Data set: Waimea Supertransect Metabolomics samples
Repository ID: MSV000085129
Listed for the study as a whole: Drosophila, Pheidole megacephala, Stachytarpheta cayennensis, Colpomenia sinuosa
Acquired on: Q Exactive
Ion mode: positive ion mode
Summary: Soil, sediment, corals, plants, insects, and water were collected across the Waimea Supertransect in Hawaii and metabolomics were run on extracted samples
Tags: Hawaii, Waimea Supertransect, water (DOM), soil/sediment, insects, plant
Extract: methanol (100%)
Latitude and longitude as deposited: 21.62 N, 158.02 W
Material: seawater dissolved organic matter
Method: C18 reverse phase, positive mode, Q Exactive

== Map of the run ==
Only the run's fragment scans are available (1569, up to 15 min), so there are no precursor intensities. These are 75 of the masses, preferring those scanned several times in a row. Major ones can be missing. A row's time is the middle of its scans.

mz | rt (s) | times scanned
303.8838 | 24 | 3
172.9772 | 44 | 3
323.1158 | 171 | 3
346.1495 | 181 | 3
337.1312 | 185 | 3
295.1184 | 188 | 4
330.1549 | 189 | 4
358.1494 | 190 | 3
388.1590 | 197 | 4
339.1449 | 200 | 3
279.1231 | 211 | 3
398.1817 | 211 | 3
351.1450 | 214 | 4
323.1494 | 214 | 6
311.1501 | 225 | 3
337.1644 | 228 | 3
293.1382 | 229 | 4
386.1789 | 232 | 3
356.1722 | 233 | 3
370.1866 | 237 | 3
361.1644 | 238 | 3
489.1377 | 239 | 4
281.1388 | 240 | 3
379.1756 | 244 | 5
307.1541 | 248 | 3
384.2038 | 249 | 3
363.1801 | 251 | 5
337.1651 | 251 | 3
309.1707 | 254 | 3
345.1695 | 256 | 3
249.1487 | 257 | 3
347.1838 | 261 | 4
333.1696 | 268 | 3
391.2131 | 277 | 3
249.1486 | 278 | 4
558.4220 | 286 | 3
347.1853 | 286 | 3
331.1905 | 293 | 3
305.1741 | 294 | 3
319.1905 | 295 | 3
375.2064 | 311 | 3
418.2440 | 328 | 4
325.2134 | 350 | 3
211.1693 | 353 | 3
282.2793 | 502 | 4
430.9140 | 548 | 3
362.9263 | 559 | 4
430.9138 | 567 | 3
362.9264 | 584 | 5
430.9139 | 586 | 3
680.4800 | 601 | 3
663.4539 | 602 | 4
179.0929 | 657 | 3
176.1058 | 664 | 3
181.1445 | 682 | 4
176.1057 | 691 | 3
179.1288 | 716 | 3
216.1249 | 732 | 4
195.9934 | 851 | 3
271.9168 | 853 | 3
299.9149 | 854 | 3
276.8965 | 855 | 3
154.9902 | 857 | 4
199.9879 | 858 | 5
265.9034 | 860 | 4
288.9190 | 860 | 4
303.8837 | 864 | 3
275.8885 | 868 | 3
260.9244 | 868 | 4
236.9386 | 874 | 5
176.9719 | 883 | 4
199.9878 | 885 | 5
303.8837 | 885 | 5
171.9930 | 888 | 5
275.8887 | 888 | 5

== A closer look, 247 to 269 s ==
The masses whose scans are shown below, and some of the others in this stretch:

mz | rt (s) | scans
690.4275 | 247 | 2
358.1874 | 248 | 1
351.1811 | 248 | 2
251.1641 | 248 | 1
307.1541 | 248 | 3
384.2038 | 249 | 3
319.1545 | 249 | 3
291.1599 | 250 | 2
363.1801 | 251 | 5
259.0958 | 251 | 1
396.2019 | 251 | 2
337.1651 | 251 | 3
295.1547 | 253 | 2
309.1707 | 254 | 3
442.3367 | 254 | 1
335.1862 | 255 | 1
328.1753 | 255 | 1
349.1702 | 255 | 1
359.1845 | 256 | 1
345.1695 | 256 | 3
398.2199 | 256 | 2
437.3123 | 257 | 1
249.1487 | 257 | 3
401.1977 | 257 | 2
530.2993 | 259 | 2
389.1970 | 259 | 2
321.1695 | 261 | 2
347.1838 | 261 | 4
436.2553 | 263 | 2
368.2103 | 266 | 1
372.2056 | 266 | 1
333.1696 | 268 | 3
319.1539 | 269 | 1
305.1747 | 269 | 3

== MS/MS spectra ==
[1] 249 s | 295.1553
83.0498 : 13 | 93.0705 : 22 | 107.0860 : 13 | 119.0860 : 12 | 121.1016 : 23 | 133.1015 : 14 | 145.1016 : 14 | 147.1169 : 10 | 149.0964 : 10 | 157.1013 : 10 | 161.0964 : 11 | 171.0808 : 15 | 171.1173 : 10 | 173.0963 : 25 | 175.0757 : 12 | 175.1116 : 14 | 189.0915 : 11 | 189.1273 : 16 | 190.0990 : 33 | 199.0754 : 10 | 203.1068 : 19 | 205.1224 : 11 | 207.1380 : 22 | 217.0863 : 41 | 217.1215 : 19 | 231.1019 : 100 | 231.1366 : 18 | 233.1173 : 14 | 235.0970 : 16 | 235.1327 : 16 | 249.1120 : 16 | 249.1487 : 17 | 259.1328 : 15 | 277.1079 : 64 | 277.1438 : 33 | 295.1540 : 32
C16H23O5+; most likely C16H22O5 as [M+H]+. No structure assigned. (p = 0.71).
Fragment ions:
- m/z 83.0498 C5H7O+
- m/z 93.0705 C7H9+
- m/z 107.0860 C8H11+
- m/z 119.0860 C9H11+
- m/z 121.1016 C9H13+
- m/z 133.1015 C10H13+
- m/z 145.1016 C11H13+
- m/z 147.1169 C11H15+
- m/z 149.0964 C10H13O+
- m/z 157.1013 C12H13+
- m/z 161.0964 C11H13O+
- m/z 171.1173 C13H15+
- m/z 173.0963 C12H13O+
- m/z 175.0757 C11H11O2+
- m/z 175.1116 C12H15O+
- m/z 189.0915 C12H13O2+
- m/z 189.1273 C13H17O+
- m/z 190.0990 C12H14O2+•
- m/z 199.0754 C13H11O2+
- m/z 203.1068 C13H15O2+ (loss of C3H8O3)
- m/z 205.1224 C13H17O2+ (loss of C3H6O3)
- m/z 207.1380 C13H19O2+ (loss of C3H4O3)
- m/z 217.0863 C13H13O3+
- m/z 231.1019 C14H15O3+
- m/z 233.1173 C14H17O3+ (loss of C2H6O2)
- m/z 235.0970 C13H15O4+ (loss of C3H8O)
- m/z 235.1327 C14H19O3+ (loss of C2H4O2)
- m/z 249.1120 C14H17O4+ (loss of C2H6O)
- m/z 249.1487 C15H21O3+ (loss of CH2O2)
- m/z 259.1328 C16H19O3+ (loss of 2 H2O)
- m/z 277.1438 C16H21O4+ (loss of H2O)
- m/z 295.1540 precursor

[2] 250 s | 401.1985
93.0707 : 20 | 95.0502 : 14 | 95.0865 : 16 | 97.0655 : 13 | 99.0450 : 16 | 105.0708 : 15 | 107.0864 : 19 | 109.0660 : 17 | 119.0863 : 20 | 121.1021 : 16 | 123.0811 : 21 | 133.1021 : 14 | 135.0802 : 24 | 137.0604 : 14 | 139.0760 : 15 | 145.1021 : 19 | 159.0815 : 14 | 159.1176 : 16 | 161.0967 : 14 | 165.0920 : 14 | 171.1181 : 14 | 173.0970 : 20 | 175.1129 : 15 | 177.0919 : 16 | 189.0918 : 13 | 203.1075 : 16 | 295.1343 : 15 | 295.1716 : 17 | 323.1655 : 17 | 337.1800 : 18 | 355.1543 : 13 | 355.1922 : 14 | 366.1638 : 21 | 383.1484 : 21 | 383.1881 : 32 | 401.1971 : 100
Tentative composition C19H30NO8+. The selected precursor is its M+1 isotope peak. (p = 0.70)

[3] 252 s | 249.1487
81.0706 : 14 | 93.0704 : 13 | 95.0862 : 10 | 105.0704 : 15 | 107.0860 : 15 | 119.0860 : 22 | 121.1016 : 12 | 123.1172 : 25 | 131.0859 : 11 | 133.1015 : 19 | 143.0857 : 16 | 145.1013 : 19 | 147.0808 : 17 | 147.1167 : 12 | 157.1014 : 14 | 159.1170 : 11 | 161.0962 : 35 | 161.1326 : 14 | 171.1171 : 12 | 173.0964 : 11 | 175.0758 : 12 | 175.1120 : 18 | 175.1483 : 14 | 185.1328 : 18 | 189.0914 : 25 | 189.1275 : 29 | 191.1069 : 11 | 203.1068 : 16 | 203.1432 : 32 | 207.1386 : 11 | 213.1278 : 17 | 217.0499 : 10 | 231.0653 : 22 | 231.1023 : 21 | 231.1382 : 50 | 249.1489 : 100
Composition C15H21O3+; not identified further. (p = 1.00). Class: Prenol lipids.
Fragment ions:
- m/z 81.0706 C6H9+
- m/z 93.0704 C7H9+
- m/z 95.0862 C7H11+
- m/z 105.0704 C8H9+
- m/z 107.0860 C8H11+
- m/z 119.0860 C9H11+
- m/z 121.1016 C9H13+
- m/z 123.1172 C9H15+
- m/z 131.0859 C10H11+
- m/z 133.1015 C10H13+
- m/z 143.0857 C11H11+
- m/z 145.1013 C11H13+
- m/z 147.0808 C10H11O+
- m/z 147.1167 C11H15+
- m/z 157.1014 C12H13+ (loss of C3H8O3)
- m/z 159.1170 C12H15+ (loss of C3H6O3)
- m/z 161.0962 C11H13O+ (loss of C4H8O2)
- m/z 161.1326 C12H17+ (loss of C3H4O3)
- m/z 171.1171 C13H15+ (loss of C2H6O3)
- m/z 173.0964 C12H13O+ (loss of C3H8O2)
- m/z 175.0758 C11H11O2+ (loss of C4H10O)
- m/z 175.1120 C12H15O+ (loss of C3H6O2)
- m/z 175.1483 C13H19+ (loss of C2H2O3)
- m/z 185.1328 C14H17+ (loss of CH2O2 + H2O)
- m/z 189.0914 C12H13O2+ (loss of C3H8O)
- m/z 189.1275 C13H17O+ (loss of C2H4O2)
- m/z 191.1069 C12H15O2+ (loss of C3H6O)
- m/z 203.1068 C13H15O2+ (loss of C2H6O)
- m/z 203.1432 C14H19O+ (loss of CH2O2)
- m/z 207.1386 C13H19O2+ (loss of C2H2O)
- m/z 213.1278 C15H17O+ (loss of 2 H2O)
- m/z 231.1382 C15H19O2+ (loss of H2O)
- m/z 249.1489 precursor

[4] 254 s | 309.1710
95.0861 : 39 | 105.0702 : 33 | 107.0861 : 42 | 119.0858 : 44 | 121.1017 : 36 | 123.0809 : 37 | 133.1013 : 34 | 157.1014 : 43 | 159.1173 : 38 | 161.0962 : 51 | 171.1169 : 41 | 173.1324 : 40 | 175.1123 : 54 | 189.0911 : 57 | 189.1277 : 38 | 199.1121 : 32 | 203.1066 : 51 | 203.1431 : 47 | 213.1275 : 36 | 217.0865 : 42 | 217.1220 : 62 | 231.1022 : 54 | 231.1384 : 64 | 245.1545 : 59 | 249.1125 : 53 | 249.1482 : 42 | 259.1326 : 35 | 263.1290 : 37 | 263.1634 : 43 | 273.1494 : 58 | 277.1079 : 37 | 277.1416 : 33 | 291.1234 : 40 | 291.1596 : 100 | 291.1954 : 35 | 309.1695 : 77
Composition C17H25O5+; not identified further. (p = 0.99).
Fragment ions:
- m/z 95.0861 C7H11+
- m/z 105.0702 C8H9+
- m/z 107.0861 C8H11+
- m/z 119.0858 C9H11+
- m/z 121.1017 C9H13+
- m/z 123.0809 C8H11O+
- m/z 133.1013 C10H13+
- m/z 157.1014 C12H13+
- m/z 159.1173 C12H15+
- m/z 161.0962 C11H13O+
- m/z 171.1169 C13H15+
- m/z 173.1324 C13H17+
- m/z 175.1123 C12H15O+
- m/z 189.0911 C12H13O2+
- m/z 189.1277 C13H17O+
- m/z 199.1121 C14H15O+
- m/z 203.1066 C13H15O2+
- m/z 203.1431 C14H19O+
- m/z 213.1275 C15H17O+
- m/z 217.1220 C14H17O2+ (loss of C3H8O3)
- m/z 231.1022 C14H15O3+
- m/z 231.1384 C15H19O2+ (loss of C2H6O3)
- m/z 245.1545 C16H21O2+ (loss of CH2O2 + H2O)
- m/z 249.1125 C14H17O4+ (loss of C3H8O)
- m/z 249.1482 C15H21O3+ (loss of C2H4O2)
- m/z 259.1326 C16H19O3+
- m/z 263.1290 C15H19O4+ (loss of C2H6O)
- m/z 273.1494 C17H21O3+ (loss of 2 H2O)
- m/z 291.1596 C17H23O4+ (loss of H2O)
- m/z 309.1695 precursor

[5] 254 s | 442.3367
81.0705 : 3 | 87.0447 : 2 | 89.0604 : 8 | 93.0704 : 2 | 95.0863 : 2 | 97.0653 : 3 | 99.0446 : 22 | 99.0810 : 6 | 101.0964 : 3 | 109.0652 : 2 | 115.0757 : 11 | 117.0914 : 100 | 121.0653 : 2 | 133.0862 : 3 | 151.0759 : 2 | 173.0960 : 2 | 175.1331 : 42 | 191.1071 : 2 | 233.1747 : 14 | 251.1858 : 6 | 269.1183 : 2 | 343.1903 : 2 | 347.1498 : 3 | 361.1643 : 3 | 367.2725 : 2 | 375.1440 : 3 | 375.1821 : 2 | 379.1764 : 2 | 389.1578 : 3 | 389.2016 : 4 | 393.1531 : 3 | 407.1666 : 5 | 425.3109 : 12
[M+NH4]+ of C21H44O8; best candidate, uncertain: PPG (7), CC(O)COC(C)COC(C)COC(C)COC(C)COC(C)COC(C)CO. (p = 0.65). Class: Organooxygen compounds.
Fragment ions:
- m/z 89.0604 C4H9O2+
- m/z 99.0446 C5H7O2+
- m/z 99.0810 C6H11O+
- m/z 115.0757 C6H11O2+
- m/z 117.0914 C6H13O2+
- m/z 175.1331 C9H19O3+
- m/z 233.1747 C12H25O4+
- m/z 251.1858 C12H27O5+
- m/z 425.3109 C21H45O8+ (loss of NH3)
Chance of each structure for C21H44O8 [M+NH4]+:
- PPG (7), CC(O)COC(C)COC(C)COC(C)COC(C)COC(C)COC(C)CO, p=65%
- CC(O)COCC(C)OCC(C)OCC(C)OCC(C)OCC(C)OCC(C)O, p=4%
- not listed, p=31%

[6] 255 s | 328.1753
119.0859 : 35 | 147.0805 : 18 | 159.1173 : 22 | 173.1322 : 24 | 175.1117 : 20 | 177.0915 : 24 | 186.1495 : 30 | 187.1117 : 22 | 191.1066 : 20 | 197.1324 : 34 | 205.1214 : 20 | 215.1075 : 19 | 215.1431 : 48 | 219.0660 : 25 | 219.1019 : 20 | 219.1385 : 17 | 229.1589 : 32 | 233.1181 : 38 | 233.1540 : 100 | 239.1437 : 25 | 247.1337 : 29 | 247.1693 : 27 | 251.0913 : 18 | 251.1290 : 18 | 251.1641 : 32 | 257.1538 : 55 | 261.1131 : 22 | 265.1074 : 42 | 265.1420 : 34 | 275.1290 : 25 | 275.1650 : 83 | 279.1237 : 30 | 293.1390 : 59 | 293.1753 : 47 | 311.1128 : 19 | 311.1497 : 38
Tentative composition C16H26NO6+. (p = 0.86).
Fragment ions:
- m/z 119.0859 C9H11+
- m/z 147.0805 C10H11O+
- m/z 159.1173 C12H15+
- m/z 173.1322 C13H17+
- m/z 175.1117 C12H15O+
- m/z 177.0915 C11H13O2+
- m/z 186.1495 C10H20NO2+
- m/z 187.1117 C13H15O+
- m/z 191.1066 C12H15O2+
- m/z 197.1324 C15H17+
- m/z 215.1075 C14H15O2+
- m/z 215.1431 C15H19O+
- m/z 219.1019 C13H15O3+
- m/z 219.1385 C14H19O2+
- m/z 233.1181 C14H17O3+
- m/z 233.1540 C15H21O2+ (loss of CH5NO4)
- m/z 247.1337 C15H19O3+
- m/z 251.0913 C13H15O5+
- m/z 251.1290 C14H19O4+ (loss of C2H7NO2)
- m/z 251.1641 C15H23O3+ (loss of CH3NO3)
- m/z 261.1131 C15H17O4+
- m/z 265.1074 C14H17O5+
- m/z 275.1290 C16H19O4+ (loss of 2 H2O + NH3)
- m/z 279.1237 C15H19O5+
- m/z 293.1390 C16H21O5+ (loss of H2O + NH3)
- m/z 311.1497 C16H23O6+ (loss of NH3)

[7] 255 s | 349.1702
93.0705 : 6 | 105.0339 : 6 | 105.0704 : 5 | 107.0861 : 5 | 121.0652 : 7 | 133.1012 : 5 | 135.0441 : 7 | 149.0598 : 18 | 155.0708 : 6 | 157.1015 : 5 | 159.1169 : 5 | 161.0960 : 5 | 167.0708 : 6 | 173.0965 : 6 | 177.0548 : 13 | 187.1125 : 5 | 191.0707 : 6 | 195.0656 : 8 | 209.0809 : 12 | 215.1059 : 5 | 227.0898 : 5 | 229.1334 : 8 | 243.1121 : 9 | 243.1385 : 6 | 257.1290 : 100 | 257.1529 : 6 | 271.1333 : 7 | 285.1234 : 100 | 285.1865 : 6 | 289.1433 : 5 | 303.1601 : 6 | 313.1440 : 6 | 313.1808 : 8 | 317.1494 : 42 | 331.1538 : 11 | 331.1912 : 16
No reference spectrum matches. No confident formula. Fragments with one fitting formula: 159.1169 C12H15+, 157.1015 C12H13+, 107.0861 C8H11+, 93.0705 C7H9+.

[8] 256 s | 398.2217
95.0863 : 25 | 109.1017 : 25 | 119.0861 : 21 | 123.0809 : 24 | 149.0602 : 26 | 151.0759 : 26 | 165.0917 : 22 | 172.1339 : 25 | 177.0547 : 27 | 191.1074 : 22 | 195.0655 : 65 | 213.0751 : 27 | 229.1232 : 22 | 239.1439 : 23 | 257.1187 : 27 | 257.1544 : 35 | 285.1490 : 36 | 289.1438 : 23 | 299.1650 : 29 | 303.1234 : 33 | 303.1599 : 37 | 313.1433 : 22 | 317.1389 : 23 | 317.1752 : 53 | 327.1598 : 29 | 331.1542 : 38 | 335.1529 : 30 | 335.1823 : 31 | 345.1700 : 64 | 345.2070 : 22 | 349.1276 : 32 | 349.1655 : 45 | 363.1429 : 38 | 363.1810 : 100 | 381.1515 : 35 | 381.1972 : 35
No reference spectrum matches. No confident formula. Losses from the precursor: NH3 to 381.1972. Fragments with one fitting formula: 119.0861 C9H11+, 109.1017 C8H13+, 95.0863 C7H11+.

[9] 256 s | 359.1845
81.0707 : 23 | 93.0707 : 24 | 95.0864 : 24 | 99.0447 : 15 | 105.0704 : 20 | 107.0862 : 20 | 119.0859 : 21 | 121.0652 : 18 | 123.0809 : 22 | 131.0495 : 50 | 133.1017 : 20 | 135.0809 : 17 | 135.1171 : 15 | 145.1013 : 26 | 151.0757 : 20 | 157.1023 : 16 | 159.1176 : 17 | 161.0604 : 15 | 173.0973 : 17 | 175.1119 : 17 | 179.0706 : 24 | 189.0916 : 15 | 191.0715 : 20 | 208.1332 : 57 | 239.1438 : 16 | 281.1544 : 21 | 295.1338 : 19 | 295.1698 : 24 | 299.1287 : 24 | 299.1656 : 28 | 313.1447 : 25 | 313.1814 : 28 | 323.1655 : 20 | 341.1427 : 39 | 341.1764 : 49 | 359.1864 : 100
Tentative composition C21H27O5+. (p = 0.84).
Fragment ions:
- m/z 81.0707 C6H9+
- m/z 93.0707 C7H9+
- m/z 95.0864 C7H11+
- m/z 99.0447 C5H7O2+
- m/z 105.0704 C8H9+
- m/z 107.0862 C8H11+
- m/z 119.0859 C9H11+
- m/z 121.0652 C8H9O+
- m/z 123.0809 C8H11O+
- m/z 131.0495 C9H7O+
- m/z 133.1017 C10H13+
- m/z 135.0809 C9H11O+
- m/z 135.1171 C10H15+
- m/z 145.1013 C11H13+
- m/z 151.0757 C9H11O2+
- m/z 157.1023 C12H13+
- m/z 159.1176 C12H15+
- m/z 161.0604 C10H9O2+
- m/z 173.0973 C12H13O+
- m/z 175.1119 C12H15O+
- m/z 179.0706 C10H11O3+
- m/z 189.0916 C12H13O2+
- m/z 191.0715 C11H11O3+
- m/z 239.1438 C17H19O+
- m/z 281.1544 C19H21O2+ (loss of C2H6O3)
- m/z 295.1338 C19H19O3+
- m/z 295.1698 C20H23O2+ (loss of CH2O2 + H2O)
- m/z 299.1287 C18H19O4+ (loss of C3H8O)
- m/z 299.1656 C19H23O3+ (loss of C2H4O2)
- m/z 313.1447 C19H21O4+ (loss of C2H6O)
- m/z 313.1814 C20H25O3+ (loss of CH2O2)
- m/z 323.1655 C21H23O3+ (loss of 2 H2O)
- m/z 341.1764 C21H25O4+ (loss of H2O)
- m/z 359.1864 precursor

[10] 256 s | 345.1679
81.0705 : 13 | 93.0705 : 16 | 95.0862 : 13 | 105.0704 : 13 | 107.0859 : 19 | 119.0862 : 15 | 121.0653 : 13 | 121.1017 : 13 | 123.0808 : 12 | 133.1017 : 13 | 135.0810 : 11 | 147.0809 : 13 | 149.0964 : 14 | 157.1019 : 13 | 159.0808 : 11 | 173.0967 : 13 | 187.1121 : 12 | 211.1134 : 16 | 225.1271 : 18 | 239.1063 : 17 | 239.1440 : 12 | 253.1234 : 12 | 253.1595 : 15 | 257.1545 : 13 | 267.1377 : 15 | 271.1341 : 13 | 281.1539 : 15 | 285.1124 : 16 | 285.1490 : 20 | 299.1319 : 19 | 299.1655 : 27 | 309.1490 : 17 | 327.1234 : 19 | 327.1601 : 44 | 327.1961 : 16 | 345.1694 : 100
Composition C20H25O5+; not identified further. A better scan would help confirm this. (p = 0.95).
Fragment ions:
- m/z 81.0705 C6H9+
- m/z 93.0705 C7H9+
- m/z 95.0862 C7H11+
- m/z 105.0704 C8H9+
- m/z 107.0859 C8H11+
- m/z 119.0862 C9H11+
- m/z 121.0653 C8H9O+
- m/z 121.1017 C9H13+
- m/z 123.0808 C8H11O+
- m/z 133.1017 C10H13+
- m/z 135.0810 C9H11O+
- m/z 147.0809 C10H11O+
- m/z 149.0964 C10H13O+
- m/z 157.1019 C12H13+
- m/z 159.0808 C11H11O+
- m/z 173.0967 C12H13O+
- m/z 187.1121 C13H15O+
- m/z 211.1134 C15H15O+
- m/z 225.1271 C16H17O+
- m/z 239.1063 C16H15O2+
- m/z 239.1440 C17H19O+
- m/z 253.1234 C17H17O2+ (loss of C3H8O3)
- m/z 253.1595 C18H21O+ (loss of C2H4O4)
- m/z 257.1545 C17H21O2+ (loss of C3H4O3)
- m/z 267.1377 C18H19O2+ (loss of C2H6O3)
- m/z 271.1341 C17H19O3+ (loss of C3H6O2)
- m/z 281.1539 C19H21O2+ (loss of CH2O2 + H2O)
- m/z 285.1124 C17H17O4+ (loss of C3H8O)
- m/z 285.1490 C18H21O3+ (loss of C2H4O2)
- m/z 299.1655 C19H23O3+ (loss of CH2O2)
- m/z 309.1490 C20H21O3+ (loss of 2 H2O)
- m/z 327.1601 C20H23O4+ (loss of H2O)
- m/z 345.1694 precursor

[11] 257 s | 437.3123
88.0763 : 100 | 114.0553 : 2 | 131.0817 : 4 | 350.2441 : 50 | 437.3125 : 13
C23H41N4O4+; most likely C23H40N4O4 as [M+H]+. No structure assigned. (p = 0.98). Class: Oxazinanes.
Fragment ions:
- m/z 88.0763 C4H10NO+
- m/z 350.2441 C19H32N3O3+ (loss of C4H9NO)
- m/z 437.3125 precursor
Chance of each structure for C23H40N4O4 [M+H]+:
- O=C(NC1CCC(CC2CCC(NC(=O)N3CCOCC3)CC2)CC1)N1CCOCC1 (in silico), p=22%
- not listed, p=78%

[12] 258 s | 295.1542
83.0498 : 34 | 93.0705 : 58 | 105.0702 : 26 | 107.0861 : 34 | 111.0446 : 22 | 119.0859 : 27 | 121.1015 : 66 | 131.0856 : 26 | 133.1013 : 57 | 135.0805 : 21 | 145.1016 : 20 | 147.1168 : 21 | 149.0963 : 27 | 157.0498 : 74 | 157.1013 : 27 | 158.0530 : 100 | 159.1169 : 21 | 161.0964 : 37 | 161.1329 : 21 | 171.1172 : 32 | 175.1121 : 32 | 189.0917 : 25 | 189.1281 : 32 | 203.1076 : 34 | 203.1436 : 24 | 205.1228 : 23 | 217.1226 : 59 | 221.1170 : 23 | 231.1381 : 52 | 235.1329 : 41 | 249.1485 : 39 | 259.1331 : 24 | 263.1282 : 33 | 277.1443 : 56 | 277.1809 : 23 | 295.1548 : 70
Composition C16H23O5+; not identified further. A better scan would help confirm this. (p = 0.94).
Fragment ions:
- m/z 83.0498 C5H7O+
- m/z 93.0705 C7H9+
- m/z 105.0702 C8H9+
- m/z 107.0861 C8H11+
- m/z 111.0446 C6H7O2+
- m/z 119.0859 C9H11+
- m/z 121.1015 C9H13+
- m/z 131.0856 C10H11+
- m/z 133.1013 C10H13+
- m/z 135.0805 C9H11O+
- m/z 145.1016 C11H13+
- m/z 147.1168 C11H15+
- m/z 149.0963 C10H13O+
- m/z 157.0498 C7H9O4+
- m/z 157.1013 C12H13+
- m/z 159.1169 C12H15+
- m/z 161.0964 C11H13O+
- m/z 161.1329 C12H17+
- m/z 171.1172 C13H15+
- m/z 175.1121 C12H15O+
- m/z 189.0917 C12H13O2+
- m/z 189.1281 C13H17O+
- m/z 203.1076 C13H15O2+ (loss of C3H8O3)
- m/z 203.1436 C14H19O+ (loss of C2H4O4)
- m/z 205.1228 C13H17O2+ (loss of C3H6O3)
- m/z 217.1226 C14H17O2+ (loss of C2H6O3)
- m/z 221.1170 C13H17O3+ (loss of C3H6O2)
- m/z 231.1381 C15H19O2+ (loss of CH2O2 + H2O)
- m/z 235.1329 C14H19O3+ (loss of C2H4O2)
- m/z 249.1485 C15H21O3+ (loss of CH2O2)
- m/z 259.1331 C16H19O3+ (loss of 2 H2O)
- m/z 263.1282 C15H19O4+ (loss of CH4O)
- m/z 277.1443 C16H21O4+ (loss of H2O)
- m/z 295.1548 precursor

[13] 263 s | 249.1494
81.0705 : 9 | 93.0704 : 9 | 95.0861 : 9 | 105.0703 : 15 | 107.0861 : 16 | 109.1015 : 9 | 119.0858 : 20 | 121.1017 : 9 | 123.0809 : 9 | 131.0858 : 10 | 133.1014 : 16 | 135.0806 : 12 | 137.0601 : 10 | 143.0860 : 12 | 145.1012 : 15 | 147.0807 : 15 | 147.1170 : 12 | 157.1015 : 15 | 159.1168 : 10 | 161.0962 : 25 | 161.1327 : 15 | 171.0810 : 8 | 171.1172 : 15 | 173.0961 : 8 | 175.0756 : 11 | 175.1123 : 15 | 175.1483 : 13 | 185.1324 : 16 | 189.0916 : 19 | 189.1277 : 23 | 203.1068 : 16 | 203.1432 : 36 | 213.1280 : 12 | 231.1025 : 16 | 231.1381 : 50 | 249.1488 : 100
Composition C15H21O3+; not identified further. (p = 0.92). Class: Prenol lipids.
Fragment ions:
- m/z 81.0705 C6H9+
- m/z 93.0704 C7H9+
- m/z 95.0861 C7H11+
- m/z 105.0703 C8H9+
- m/z 107.0861 C8H11+
- m/z 109.1015 C8H13+
- m/z 119.0858 C9H11+
- m/z 121.1017 C9H13+
- m/z 123.0809 C8H11O+
- m/z 131.0858 C10H11+
- m/z 133.1014 C10H13+
- m/z 135.0806 C9H11O+
- m/z 137.0601 C8H9O2+
- m/z 143.0860 C11H11+
- m/z 145.1012 C11H13+
- m/z 147.0807 C10H11O+
- m/z 147.1170 C11H15+
- m/z 157.1015 C12H13+ (loss of C3H8O3)
- m/z 159.1168 C12H15+ (loss of C3H6O3)
- m/z 161.0962 C11H13O+ (loss of C4H8O2)
- m/z 161.1327 C12H17+ (loss of C3H4O3)
- m/z 171.0810 C12H11O+
- m/z 171.1172 C13H15+ (loss of C2H6O3)
- m/z 173.0961 C12H13O+ (loss of C3H8O2)
- m/z 175.0756 C11H11O2+ (loss of C4H10O)
- m/z 175.1123 C12H15O+ (loss of C3H6O2)
- m/z 175.1483 C13H19+ (loss of C2H2O3)
- m/z 185.1324 C14H17+ (loss of CH2O2 + H2O)
- m/z 189.0916 C12H13O2+ (loss of C3H8O)
- m/z 189.1277 C13H17O+ (loss of C2H4O2)
- m/z 203.1068 C13H15O2+ (loss of C2H6O)
- m/z 203.1432 C14H19O+ (loss of CH2O2)
- m/z 213.1280 C15H17O+ (loss of 2 H2O)
- m/z 231.1381 C15H19O2+ (loss of H2O)
- m/z 249.1488 precursor

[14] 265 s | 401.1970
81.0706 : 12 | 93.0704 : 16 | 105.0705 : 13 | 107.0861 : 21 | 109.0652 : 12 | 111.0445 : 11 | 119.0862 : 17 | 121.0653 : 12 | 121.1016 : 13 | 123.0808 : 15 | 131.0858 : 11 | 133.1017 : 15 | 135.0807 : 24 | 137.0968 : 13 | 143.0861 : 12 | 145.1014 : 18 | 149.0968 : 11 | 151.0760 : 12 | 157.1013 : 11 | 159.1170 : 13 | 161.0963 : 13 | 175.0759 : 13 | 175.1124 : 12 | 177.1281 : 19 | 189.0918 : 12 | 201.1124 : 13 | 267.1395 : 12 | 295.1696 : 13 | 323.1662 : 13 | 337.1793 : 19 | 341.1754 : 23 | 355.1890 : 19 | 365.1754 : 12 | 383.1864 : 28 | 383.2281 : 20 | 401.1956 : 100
Composition C23H29O6+; not identified further. (p = 0.94).
Fragment ions:
- m/z 81.0706 C6H9+
- m/z 93.0704 C7H9+
- m/z 105.0705 C8H9+
- m/z 107.0861 C8H11+
- m/z 109.0652 C7H9O+
- m/z 111.0445 C6H7O2+
- m/z 119.0862 C9H11+
- m/z 121.0653 C8H9O+
- m/z 121.1016 C9H13+
- m/z 123.0808 C8H11O+
- m/z 131.0858 C10H11+
- m/z 133.1017 C10H13+
- m/z 135.0807 C9H11O+
- m/z 137.0968 C9H13O+
- m/z 143.0861 C11H11+
- m/z 145.1014 C11H13+
- m/z 149.0968 C10H13O+
- m/z 151.0760 C9H11O2+
- m/z 157.1013 C12H13+
- m/z 159.1170 C12H15+
- m/z 161.0963 C11H13O+
- m/z 175.0759 C11H11O2+
- m/z 175.1124 C12H15O+
- m/z 177.1281 C12H17O+
- m/z 189.0918 C12H13O2+
- m/z 201.1124 C10H17O4+
- m/z 267.1395 C18H19O2+
- m/z 295.1696 C20H23O2+
- m/z 323.1662 C21H23O3+ (loss of C2H6O3)
- m/z 337.1793 C22H25O3+ (loss of CH2O2 + H2O)
- m/z 341.1754 C21H25O4+ (loss of C2H4O2)
- m/z 365.1754 C23H25O4+ (loss of 2 H2O)
- m/z 383.1864 C23H27O5+ (loss of H2O)
- m/z 401.1956 precursor

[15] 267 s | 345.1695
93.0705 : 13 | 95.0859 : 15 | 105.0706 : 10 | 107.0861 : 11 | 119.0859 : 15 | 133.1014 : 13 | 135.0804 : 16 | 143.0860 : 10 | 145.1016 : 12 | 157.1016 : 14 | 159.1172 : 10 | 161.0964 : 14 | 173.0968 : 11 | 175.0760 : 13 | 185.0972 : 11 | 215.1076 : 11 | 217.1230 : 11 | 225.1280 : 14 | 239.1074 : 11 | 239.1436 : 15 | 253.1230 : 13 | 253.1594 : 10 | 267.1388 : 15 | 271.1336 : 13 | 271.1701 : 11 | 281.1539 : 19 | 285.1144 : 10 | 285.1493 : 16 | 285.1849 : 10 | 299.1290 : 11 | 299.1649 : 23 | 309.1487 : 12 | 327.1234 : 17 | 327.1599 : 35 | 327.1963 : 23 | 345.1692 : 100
Composition C20H25O5+; not identified further. (p = 0.99).
Fragment ions:
- m/z 93.0705 C7H9+
- m/z 95.0859 C7H11+
- m/z 105.0706 C8H9+
- m/z 107.0861 C8H11+
- m/z 119.0859 C9H11+
- m/z 133.1014 C10H13+
- m/z 135.0804 C9H11O+
- m/z 143.0860 C11H11+
- m/z 145.1016 C11H13+
- m/z 157.1016 C12H13+
- m/z 159.1172 C12H15+
- m/z 161.0964 C11H13O+
- m/z 173.0968 C12H13O+
- m/z 175.0760 C11H11O2+
- m/z 185.0972 C13H13O+
- m/z 215.1076 C14H15O2+
- m/z 217.1230 C14H17O2+
- m/z 225.1280 C16H17O+
- m/z 239.1074 C16H15O2+
- m/z 239.1436 C17H19O+
- m/z 253.1230 C17H17O2+ (loss of C3H8O3)
- m/z 253.1594 C18H21O+ (loss of C2H4O4)
- m/z 267.1388 C18H19O2+ (loss of C2H6O3)
- m/z 271.1336 C17H19O3+ (loss of C3H6O2)
- m/z 271.1701 C18H23O2+ (loss of C2H2O3)
- m/z 281.1539 C19H21O2+ (loss of CH2O2 + H2O)
- m/z 285.1144 C17H17O4+ (loss of C3H8O)
- m/z 285.1493 C18H21O3+ (loss of C2H4O2)
- m/z 299.1290 C18H19O4+ (loss of C2H6O)
- m/z 299.1649 C19H23O3+ (loss of CH2O2)
- m/z 309.1487 C20H21O3+ (loss of 2 H2O)
- m/z 327.1599 C20H23O4+ (loss of H2O)
- m/z 345.1692 precursor

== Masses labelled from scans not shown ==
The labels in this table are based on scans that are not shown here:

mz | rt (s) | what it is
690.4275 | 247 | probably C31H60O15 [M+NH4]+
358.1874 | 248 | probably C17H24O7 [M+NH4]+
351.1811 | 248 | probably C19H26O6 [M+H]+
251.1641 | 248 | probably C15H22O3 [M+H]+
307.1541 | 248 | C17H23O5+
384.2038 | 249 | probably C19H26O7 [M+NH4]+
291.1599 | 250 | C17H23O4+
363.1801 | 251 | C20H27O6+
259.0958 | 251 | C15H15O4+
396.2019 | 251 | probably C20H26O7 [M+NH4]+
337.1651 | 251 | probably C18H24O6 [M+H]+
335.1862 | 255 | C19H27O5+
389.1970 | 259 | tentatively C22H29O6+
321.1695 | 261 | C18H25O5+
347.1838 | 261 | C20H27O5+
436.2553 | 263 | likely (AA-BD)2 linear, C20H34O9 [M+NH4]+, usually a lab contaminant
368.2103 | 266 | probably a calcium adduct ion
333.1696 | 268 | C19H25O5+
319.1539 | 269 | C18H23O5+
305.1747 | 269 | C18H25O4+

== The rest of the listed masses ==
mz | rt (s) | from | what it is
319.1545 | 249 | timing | probably [M+H-H2O]+ of the molecule that gives 337.1651 (C18H24O6)
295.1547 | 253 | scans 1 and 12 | probably C16H22O5 [M+H]+
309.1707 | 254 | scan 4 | C17H25O5+
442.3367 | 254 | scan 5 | tentatively PPG (7), C21H44O8 [M+NH4]+, usually a lab contaminant
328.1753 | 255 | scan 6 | tentatively C16H26NO6+
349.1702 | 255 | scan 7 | unassigned
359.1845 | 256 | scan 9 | tentatively C21H27O5+
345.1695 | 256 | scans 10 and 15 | probably C20H25O5+
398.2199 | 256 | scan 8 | unassigned
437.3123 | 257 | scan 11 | probably C23H40N4O4 [M+H]+
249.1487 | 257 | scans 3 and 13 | C15H21O3+
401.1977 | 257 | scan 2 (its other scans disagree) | perhaps an isotope peak of C19H30NO8+
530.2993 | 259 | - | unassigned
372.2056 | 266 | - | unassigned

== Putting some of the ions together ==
- At 251 s, 2 masses probably come from one molecule, C18H24O6: 337.1651 [M+H]+ and 319.1545 [M+H-H2O]+.